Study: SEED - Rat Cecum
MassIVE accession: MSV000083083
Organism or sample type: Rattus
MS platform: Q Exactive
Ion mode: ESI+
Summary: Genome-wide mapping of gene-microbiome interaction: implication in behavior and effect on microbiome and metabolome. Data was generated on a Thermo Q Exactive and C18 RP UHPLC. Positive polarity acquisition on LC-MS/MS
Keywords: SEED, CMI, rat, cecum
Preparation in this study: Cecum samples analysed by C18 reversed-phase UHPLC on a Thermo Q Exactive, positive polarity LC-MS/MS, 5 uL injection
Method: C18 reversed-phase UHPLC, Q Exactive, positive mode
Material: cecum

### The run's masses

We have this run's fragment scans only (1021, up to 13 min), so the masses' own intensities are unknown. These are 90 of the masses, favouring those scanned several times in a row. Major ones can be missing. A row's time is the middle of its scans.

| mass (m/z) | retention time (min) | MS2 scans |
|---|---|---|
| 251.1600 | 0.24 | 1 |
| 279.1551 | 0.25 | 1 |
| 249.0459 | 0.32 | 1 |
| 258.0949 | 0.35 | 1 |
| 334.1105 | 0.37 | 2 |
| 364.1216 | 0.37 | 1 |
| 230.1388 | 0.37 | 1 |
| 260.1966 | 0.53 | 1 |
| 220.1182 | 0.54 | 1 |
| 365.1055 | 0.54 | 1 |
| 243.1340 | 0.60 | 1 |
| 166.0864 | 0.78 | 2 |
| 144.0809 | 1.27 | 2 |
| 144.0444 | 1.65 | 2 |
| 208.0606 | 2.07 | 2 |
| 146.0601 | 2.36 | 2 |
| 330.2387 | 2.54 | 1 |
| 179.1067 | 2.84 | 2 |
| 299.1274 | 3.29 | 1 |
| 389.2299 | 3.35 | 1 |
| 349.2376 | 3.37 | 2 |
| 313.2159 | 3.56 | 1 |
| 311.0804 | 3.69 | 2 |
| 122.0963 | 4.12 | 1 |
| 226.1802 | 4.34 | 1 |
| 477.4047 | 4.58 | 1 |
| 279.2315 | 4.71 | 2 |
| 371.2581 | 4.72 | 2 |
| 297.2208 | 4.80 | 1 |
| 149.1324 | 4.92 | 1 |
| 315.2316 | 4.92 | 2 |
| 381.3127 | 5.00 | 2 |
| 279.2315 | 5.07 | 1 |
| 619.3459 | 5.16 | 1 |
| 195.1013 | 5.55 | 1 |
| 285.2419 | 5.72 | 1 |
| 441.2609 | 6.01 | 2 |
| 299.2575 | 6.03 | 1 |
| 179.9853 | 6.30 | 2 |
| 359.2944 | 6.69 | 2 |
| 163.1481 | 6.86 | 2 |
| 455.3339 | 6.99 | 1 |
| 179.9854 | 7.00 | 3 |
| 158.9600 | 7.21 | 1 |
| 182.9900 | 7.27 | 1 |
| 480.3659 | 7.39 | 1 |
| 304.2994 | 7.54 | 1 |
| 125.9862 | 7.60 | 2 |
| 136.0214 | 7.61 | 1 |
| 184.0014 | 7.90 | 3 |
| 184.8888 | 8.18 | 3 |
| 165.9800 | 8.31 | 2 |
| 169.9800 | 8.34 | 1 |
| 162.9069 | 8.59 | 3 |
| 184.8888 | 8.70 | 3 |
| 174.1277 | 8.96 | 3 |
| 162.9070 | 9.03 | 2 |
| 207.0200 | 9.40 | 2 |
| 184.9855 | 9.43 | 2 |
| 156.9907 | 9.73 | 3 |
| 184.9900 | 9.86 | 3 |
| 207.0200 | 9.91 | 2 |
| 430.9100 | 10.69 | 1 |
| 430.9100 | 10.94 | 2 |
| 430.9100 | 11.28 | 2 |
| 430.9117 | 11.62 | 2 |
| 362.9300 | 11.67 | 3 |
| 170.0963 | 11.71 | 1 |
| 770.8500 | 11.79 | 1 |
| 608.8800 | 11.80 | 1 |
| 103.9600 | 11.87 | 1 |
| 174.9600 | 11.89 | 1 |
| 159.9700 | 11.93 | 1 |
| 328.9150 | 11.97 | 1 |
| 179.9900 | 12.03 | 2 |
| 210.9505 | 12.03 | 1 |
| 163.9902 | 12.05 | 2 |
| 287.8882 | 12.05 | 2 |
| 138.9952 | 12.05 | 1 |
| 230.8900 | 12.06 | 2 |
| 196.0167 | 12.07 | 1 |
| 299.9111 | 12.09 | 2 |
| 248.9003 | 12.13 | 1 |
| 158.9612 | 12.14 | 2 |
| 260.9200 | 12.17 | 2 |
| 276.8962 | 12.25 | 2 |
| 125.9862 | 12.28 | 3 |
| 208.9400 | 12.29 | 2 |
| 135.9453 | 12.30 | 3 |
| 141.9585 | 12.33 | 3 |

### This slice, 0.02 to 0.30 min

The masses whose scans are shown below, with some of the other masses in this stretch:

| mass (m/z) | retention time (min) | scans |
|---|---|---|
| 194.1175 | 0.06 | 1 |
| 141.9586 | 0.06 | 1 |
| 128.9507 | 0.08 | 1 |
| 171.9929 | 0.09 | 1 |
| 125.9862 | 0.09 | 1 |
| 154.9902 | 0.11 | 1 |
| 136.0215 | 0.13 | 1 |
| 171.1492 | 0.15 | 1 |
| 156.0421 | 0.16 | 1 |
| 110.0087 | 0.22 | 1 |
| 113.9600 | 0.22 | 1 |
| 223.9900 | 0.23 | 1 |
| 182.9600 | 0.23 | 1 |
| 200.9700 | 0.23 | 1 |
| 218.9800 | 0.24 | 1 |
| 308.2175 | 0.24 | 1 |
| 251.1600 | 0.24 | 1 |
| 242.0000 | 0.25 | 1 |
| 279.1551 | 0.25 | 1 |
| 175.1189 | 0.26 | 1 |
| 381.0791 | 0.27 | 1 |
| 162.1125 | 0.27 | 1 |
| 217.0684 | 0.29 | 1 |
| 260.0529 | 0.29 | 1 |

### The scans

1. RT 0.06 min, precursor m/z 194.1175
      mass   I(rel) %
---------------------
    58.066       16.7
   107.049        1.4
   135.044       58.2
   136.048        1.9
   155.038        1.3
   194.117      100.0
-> [M]+ of C11H16NO2; best candidate, uncertain: (4-carboxyphenyl)methyl-trimethylazanium, C[N+](C)(C)Cc1ccc(C(=O)O)cc1. Estimated probability 0.58.
Possible structures for C11H16NO2 [M]+ (probability):
  (4-carboxyphenyl)methyl-trimethylazanium, C[N+](C)(C)Cc1ccc(C(=O)O)cc1, p=0.58
  (3-carboxyphenyl)methyl-trimethylazanium, C[N+](C)(C)Cc1cccc(C(=O)O)c1, p=0.06
  none of these, p=0.36
Peaks:
  58.066 = C3H8N+ loss of C8H8O2
  135.044 = C8H7O2+ loss of C3H9N
  194.117 = precursor

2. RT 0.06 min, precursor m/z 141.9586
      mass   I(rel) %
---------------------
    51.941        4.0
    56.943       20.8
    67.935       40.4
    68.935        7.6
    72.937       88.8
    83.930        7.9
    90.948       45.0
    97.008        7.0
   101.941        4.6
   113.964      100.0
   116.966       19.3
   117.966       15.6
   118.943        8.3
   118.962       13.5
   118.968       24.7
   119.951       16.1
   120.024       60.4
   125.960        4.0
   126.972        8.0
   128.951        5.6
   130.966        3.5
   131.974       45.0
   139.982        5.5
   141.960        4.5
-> Likely inorganic or metal-containing ion. Estimated probability 0.80.

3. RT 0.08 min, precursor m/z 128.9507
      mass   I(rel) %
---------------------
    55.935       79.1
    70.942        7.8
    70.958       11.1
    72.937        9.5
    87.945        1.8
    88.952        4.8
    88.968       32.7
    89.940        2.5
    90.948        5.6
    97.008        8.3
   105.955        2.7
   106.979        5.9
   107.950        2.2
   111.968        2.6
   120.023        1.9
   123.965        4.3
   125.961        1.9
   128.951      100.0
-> Likely inorganic or metal-containing ion. Estimated probability 0.80.

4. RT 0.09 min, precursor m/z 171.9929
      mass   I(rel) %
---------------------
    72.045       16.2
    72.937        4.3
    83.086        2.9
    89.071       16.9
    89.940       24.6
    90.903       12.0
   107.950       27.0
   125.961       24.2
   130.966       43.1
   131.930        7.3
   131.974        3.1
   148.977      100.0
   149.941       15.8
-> Likely inorganic or metal-containing ion. Estimated probability 0.80.

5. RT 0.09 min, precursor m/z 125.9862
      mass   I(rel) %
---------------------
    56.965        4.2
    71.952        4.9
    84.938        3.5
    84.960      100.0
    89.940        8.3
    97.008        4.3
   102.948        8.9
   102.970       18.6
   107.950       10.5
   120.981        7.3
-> Likely inorganic or metal-containing ion. Estimated probability 0.80.

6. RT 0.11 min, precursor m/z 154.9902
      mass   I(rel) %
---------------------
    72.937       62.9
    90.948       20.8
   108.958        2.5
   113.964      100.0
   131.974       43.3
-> Likely inorganic or metal-containing ion. Estimated probability 0.80.

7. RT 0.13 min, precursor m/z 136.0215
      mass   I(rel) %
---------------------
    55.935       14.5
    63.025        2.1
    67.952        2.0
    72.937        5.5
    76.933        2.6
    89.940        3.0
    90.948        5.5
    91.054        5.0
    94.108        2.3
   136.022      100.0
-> Likely inorganic or metal-containing ion. Estimated probability 0.80.

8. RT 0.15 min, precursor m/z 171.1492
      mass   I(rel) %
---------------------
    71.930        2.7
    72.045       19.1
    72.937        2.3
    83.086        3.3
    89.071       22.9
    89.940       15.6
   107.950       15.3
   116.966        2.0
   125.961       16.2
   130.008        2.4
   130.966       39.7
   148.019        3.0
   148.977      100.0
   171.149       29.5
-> Ion formula probably C9H19N2O+. Some main peaks are unassigned, so the spectrum may be mixed.

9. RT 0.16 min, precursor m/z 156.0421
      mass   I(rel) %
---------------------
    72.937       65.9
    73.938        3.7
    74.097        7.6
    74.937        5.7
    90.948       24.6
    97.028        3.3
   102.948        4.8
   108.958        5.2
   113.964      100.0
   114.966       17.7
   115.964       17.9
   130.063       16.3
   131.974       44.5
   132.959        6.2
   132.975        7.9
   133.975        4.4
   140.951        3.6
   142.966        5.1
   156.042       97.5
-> Likely inorganic or metal-containing ion. This scan alone may not settle the call. Estimated probability 0.78.

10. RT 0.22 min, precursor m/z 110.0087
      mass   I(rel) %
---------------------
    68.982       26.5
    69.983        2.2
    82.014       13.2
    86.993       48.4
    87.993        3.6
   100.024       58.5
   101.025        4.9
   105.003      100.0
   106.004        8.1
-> Reads as magnesium adduct ion (MgC3H4NO2+). Estimated probability 0.96.

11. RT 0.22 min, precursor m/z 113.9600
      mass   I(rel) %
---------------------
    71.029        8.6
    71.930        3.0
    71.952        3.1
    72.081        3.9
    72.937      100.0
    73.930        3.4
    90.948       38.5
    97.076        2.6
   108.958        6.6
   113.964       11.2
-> Likely inorganic or metal-containing ion. Estimated probability 0.80.

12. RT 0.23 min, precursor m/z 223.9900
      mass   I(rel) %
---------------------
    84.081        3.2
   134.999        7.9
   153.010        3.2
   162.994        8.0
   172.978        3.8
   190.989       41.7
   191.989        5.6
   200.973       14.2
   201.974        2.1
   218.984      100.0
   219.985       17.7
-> Likely metal adduct ion. Estimated probability 0.58.

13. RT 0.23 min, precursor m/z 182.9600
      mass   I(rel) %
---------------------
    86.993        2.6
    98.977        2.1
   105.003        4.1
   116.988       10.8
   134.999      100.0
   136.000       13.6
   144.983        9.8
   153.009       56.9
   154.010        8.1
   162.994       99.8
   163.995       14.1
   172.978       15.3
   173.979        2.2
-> Reads as calcium adduct ion (CaC6H2NO2Na+). Estimated probability 0.59.

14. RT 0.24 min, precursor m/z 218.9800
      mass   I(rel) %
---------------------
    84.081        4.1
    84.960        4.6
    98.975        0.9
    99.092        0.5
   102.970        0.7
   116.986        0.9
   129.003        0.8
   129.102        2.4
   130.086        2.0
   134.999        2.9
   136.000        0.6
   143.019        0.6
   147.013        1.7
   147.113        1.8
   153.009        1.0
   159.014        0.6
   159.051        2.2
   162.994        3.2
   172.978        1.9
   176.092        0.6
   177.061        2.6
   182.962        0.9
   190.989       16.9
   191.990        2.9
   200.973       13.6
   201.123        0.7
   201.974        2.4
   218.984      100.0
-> Likely inorganic or metal-containing ion. This scan alone may not settle the call. Estimated probability 0.78.

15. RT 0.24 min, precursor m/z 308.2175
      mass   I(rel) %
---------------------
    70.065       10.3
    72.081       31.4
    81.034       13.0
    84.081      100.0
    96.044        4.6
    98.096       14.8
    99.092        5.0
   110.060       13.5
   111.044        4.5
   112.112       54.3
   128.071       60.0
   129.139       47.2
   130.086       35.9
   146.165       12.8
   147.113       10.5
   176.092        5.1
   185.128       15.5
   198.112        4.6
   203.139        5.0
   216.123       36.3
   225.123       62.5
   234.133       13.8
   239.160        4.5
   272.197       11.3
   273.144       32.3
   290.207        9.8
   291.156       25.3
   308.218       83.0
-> C13H30N3O5+; most likely C13H29N3O5 as [M+H]+. No structure assigned. This scan alone may not settle the call. Estimated probability 0.86.
Peaks:
  70.065 = C4H8N+
  72.081 = C4H10N+
  81.034 = C5H5O+
  84.081 = C5H10N+
  96.044 = C5H6NO+
  98.096 = C6H12N+
  99.092 = C5H11N2+
  110.060 = C6H8NO+
  111.044 = C6H7O2+
  112.112 = C7H14N+ loss of C6H16N2O5
  128.071 = C6H10NO2+
  129.139 = C7H17N2+ loss of C6H13NO5
  130.086 = C6H12NO2+ loss of C7H18N2O3
  146.165 = C7H20N3+ loss of C6H10O5
  147.113 = C6H15N2O2+ loss of C7H15NO3
  176.092 = C7H14NO4+ loss of C6H16N2O
  198.112 = C10H16NO3+
  203.139 = C9H19N2O3+ loss of C4H11NO2
  216.123 = C10H18NO4+
  234.133 = C10H20NO5+ loss of C3H10N2
  239.160 = C9H23N2O5+ loss of C4H7N
  272.197 = C13H26N3O3+ loss of 2 H2O
  290.207 = C13H28N3O4+ loss of H2O
  308.218 = precursor

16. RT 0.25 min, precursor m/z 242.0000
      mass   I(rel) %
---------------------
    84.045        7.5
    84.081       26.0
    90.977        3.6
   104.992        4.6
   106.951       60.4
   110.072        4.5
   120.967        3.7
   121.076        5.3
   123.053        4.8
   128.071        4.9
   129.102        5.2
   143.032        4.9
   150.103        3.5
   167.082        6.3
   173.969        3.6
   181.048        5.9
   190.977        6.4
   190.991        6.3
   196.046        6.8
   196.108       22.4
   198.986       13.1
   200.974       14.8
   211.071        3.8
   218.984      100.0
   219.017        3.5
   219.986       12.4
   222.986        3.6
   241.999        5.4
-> Likely inorganic or metal-containing ion. This scan alone may not settle the call. Estimated probability 0.76.

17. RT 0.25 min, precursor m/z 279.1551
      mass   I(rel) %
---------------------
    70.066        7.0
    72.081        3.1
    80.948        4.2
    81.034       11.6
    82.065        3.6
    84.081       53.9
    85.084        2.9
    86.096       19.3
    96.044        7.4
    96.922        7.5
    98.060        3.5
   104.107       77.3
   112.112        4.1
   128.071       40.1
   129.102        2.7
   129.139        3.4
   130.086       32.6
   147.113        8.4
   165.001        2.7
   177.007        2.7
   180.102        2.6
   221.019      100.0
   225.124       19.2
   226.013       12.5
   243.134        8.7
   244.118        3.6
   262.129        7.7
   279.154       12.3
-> C11H23N2O6+; most likely C11H22N2O6 as [M+H]+. No structure assigned. Estimated probability 0.91. Class: Carboxylic acids and derivatives.
Possible structures for C11H22N2O6 [M+H]+ (probability):
  NC(CCCCNCC(=O)C(O)C(O)CO)C(=O)O, p=0.40
  NC(CCCCNCC1(O)OCC(O)C1O)C(=O)O, p=0.23
  none of these, p=0.37
Peaks:
  70.066 = C4H8N+
  81.034 = C5H5O+
  84.081 = C5H10N+ loss of C6H13NO6
  86.096 = C5H12N+ loss of C6H11NO6
  96.044 = C5H6NO+
  104.107 = C5H14NO+ loss of C6H9NO5
  112.112 = C7H14N+ loss of C4H9NO6
  128.071 = C6H10NO2+ loss of C5H13NO4
  130.086 = C6H12NO2+ loss of C5H11NO4
  147.113 = C6H15N2O2+ loss of C5H8O4
  225.124 = C11H17N2O3+ loss of 3 H2O
  243.134 = C11H19N2O4+ loss of 2 H2O
  262.129 = C11H20NO6+ loss of NH3
  279.154 = precursor

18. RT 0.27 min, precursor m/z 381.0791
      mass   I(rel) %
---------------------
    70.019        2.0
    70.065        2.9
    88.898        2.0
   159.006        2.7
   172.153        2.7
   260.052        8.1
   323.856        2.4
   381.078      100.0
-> Likely inorganic or metal-containing ion. This scan alone may not settle the call. Estimated probability 0.78.

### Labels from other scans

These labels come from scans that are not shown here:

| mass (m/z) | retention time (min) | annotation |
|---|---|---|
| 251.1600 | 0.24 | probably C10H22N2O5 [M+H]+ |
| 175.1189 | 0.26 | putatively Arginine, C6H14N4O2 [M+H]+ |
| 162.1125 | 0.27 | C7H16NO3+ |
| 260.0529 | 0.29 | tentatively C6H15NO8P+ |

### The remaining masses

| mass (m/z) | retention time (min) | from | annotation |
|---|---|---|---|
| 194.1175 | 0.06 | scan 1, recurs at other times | tentatively (4-carboxyphenyl)methyl-trimethylazanium, C11H16NO2 [M]+, usually a lab contaminant (perhaps background, or a peak's tail) |
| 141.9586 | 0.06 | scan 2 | probably an inorganic or metal-containing ion |
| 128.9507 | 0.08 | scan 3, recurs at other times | probably an inorganic or metal-containing ion (perhaps background, or a peak's tail) |
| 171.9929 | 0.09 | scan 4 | probably an inorganic or metal-containing ion |
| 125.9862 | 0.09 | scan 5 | probably an inorganic or metal-containing ion |
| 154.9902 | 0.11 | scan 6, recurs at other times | probably an inorganic or metal-containing ion (perhaps background, or a peak's tail) |
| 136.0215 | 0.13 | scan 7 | probably an inorganic or metal-containing ion |
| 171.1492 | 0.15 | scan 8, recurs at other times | tentatively C9H19N2O+ (the spectrum may be mixed) (perhaps background, or a peak's tail) |
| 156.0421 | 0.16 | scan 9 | probably an inorganic or metal-containing ion |
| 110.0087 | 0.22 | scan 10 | probably a magnesium adduct ion |
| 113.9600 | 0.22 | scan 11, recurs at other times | probably an inorganic or metal-containing ion (perhaps background, or a peak's tail) |
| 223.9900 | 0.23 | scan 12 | probably a metal adduct ion |
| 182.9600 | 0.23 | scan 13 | probably a calcium adduct ion |
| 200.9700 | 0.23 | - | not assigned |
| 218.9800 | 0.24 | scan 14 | probably an inorganic or metal-containing ion |
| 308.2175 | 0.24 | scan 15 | probably C13H29N3O5 [M+H]+ |
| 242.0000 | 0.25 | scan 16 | probably an inorganic or metal-containing ion |
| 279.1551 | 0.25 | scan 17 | probably C11H22N2O6 [M+H]+ |
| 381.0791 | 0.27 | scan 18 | probably an inorganic or metal-containing ion |
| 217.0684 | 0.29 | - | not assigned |